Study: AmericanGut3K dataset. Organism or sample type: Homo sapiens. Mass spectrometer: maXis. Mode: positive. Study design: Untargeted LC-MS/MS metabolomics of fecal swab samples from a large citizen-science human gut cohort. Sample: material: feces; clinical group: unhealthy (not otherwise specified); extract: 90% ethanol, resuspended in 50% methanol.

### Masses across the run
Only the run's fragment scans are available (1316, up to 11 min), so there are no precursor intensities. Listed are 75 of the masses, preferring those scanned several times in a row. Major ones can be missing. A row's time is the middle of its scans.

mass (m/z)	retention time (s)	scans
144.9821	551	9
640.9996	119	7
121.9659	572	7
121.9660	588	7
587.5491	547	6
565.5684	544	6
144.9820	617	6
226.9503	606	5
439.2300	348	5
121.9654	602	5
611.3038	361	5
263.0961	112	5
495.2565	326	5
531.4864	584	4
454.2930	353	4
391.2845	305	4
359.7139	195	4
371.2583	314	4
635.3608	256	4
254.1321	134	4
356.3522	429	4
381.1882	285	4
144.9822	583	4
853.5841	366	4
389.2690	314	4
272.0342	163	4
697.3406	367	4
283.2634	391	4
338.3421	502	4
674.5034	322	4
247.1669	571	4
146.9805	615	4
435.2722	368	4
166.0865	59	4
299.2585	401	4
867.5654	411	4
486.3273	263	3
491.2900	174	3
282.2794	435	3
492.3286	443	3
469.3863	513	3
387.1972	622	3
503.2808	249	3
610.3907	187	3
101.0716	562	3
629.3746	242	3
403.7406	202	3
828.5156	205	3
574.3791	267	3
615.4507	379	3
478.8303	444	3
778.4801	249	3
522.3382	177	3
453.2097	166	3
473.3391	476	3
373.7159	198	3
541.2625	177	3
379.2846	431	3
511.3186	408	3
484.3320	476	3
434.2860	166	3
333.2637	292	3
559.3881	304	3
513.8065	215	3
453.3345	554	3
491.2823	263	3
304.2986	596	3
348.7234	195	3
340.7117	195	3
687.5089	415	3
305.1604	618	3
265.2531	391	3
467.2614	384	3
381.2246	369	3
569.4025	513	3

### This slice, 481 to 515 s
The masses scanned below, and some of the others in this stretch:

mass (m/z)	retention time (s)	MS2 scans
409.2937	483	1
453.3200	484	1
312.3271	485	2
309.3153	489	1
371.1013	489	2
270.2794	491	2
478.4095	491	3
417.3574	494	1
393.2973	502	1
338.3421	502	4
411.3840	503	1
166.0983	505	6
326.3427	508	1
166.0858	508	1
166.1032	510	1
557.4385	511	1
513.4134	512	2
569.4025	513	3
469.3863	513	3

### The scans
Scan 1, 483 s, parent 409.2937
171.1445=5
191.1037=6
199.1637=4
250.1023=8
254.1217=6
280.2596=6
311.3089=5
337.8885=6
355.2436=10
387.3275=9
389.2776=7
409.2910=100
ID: Tentative composition C24H41O5+. A better scan would help confirm this.

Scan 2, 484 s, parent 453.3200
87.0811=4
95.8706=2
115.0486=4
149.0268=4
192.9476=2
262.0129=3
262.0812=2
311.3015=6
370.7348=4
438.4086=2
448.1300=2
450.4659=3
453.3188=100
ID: Tentative composition C26H45O6+. A better scan would help confirm this.

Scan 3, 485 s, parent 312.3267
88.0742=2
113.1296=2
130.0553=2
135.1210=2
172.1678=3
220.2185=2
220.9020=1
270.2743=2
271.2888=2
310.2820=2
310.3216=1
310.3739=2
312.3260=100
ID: Tentative composition C20H42NO+. A better scan would help confirm this.

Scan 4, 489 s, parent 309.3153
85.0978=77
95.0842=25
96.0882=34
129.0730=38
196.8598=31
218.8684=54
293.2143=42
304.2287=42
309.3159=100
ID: Tentative composition C21H41O+. A better scan would help confirm this. Some main peaks are unassigned, so the spectrum may be mixed.

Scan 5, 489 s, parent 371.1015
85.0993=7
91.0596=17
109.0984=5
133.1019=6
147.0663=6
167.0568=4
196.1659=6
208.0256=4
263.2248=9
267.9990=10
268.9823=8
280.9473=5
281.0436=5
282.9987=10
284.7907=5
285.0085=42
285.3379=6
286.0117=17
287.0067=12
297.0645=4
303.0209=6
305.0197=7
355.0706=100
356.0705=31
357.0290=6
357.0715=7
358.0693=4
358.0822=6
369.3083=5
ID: Likely siloxane background ion.

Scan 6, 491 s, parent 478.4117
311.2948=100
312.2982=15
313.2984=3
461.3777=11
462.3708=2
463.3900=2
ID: Composition C26H56NO6+; not identified further. Some main peaks are unassigned, so the spectrum may be mixed.

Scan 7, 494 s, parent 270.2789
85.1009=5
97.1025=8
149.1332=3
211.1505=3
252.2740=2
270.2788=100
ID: Tentative composition C17H36NO+. A better scan would help confirm this.

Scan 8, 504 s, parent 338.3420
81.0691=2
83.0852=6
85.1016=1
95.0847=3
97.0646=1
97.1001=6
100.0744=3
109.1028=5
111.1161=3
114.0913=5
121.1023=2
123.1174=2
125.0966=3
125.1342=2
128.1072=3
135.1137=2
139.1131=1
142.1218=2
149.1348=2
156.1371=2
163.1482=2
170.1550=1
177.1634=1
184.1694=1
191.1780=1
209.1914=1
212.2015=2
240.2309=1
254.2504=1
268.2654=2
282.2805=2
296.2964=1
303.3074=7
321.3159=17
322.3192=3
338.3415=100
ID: A weak lead: FA 22:1 amide, C22H43NO, [M+H]+.
Peak assignments:
81.0691 C6H9+
83.0852 C6H11+
85.1016 C6H13+
95.0847 C7H11+
97.0646 C6H9O+
97.1001 C7H13+
100.0744 C5H10NO+
111.1161 C8H15+
114.0913 C6H12NO+
123.1174 C9H15+
125.0966 C8H13O+
128.1072 C7H14NO+
142.1218 C8H16NO+
156.1371 C9H18NO+
163.1482 C12H19+
177.1634 C13H21+
184.1694 C11H22NO+
212.2015 C13H26NO+
240.2309 C15H30NO+ (loss of C7H14)
321.3159 C22H41O+ (loss of NH3)
338.3415 C22H44NO+ precursor

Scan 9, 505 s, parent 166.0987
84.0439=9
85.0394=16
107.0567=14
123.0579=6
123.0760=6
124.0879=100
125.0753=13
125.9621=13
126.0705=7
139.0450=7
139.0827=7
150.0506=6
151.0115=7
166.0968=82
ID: Mass differences fit C2H2O to 124.0879. By mass alone: 85.0394 C3H5N2O+, 84.0439 C4H6NO+.

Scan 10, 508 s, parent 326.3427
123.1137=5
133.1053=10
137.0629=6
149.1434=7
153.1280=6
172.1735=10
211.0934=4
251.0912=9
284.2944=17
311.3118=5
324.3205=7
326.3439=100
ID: Mass differences fit C3H6 to 284.2944.

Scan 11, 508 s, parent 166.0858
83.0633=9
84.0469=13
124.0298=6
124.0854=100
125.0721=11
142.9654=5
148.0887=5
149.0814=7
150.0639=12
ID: Tentative composition C9H12NO2+. A better scan would help confirm this. Some main peaks are unassigned, so the spectrum may be mixed.

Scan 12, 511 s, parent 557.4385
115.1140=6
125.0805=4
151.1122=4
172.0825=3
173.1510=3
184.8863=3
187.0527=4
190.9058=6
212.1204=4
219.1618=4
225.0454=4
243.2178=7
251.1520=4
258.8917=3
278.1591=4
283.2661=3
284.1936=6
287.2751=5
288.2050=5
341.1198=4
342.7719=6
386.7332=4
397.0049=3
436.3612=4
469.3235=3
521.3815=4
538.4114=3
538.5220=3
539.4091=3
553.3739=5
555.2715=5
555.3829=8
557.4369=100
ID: Tentative composition C30H62NaO7+. This ion alone may not settle the call.

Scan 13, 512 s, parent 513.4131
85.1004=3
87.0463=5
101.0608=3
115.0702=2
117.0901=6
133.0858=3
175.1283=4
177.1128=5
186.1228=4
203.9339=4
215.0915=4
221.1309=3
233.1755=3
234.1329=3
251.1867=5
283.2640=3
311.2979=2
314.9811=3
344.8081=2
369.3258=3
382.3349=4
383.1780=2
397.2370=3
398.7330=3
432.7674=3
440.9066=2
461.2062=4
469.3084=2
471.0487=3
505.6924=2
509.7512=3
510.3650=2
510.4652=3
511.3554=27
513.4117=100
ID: Tentative composition C28H58NaO6+. This ion alone may not settle the call.

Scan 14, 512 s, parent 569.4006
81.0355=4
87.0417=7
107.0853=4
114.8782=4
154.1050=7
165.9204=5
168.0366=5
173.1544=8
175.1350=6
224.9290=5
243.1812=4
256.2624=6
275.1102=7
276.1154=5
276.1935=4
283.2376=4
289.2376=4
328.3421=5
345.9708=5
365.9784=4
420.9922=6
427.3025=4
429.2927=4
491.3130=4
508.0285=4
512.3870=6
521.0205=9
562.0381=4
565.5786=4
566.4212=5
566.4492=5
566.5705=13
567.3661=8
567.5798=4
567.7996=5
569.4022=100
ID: Tentative composition C30H58NaO8+. A better scan would help confirm this.

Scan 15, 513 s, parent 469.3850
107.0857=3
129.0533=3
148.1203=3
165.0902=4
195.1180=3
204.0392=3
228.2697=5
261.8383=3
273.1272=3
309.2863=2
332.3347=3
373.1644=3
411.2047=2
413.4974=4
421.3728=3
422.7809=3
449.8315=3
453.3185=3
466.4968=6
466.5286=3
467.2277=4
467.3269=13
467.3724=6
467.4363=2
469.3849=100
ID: Tentative composition C26H54NaO5+. This ion alone may not settle the call.

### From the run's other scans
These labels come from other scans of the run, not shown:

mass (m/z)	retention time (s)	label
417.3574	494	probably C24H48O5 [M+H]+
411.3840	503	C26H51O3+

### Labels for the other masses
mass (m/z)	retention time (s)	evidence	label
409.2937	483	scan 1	tentatively C24H41O5+
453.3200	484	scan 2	tentatively C26H45O6+
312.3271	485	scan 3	tentatively C20H42NO+
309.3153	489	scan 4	tentatively C21H41O+ (the spectrum may be mixed)
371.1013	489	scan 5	probably a siloxane background ion
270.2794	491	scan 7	tentatively C17H36NO+
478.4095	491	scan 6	probably C26H56NO6+ (the spectrum may be mixed)
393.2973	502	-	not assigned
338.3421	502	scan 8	tentatively FA 22:1 amide, C22H43NO [M+H]+, usually a lab contaminant
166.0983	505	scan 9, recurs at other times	not assigned (perhaps background, or a peak's tail)
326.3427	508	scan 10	not assigned
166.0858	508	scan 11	tentatively C9H12NO2+ (the spectrum may be mixed)
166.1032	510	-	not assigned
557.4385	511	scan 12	tentatively C30H62NaO7+
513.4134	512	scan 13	tentatively C28H58NaO6+
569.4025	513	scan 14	tentatively C30H58NaO8+
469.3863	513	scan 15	tentatively C26H54NaO5+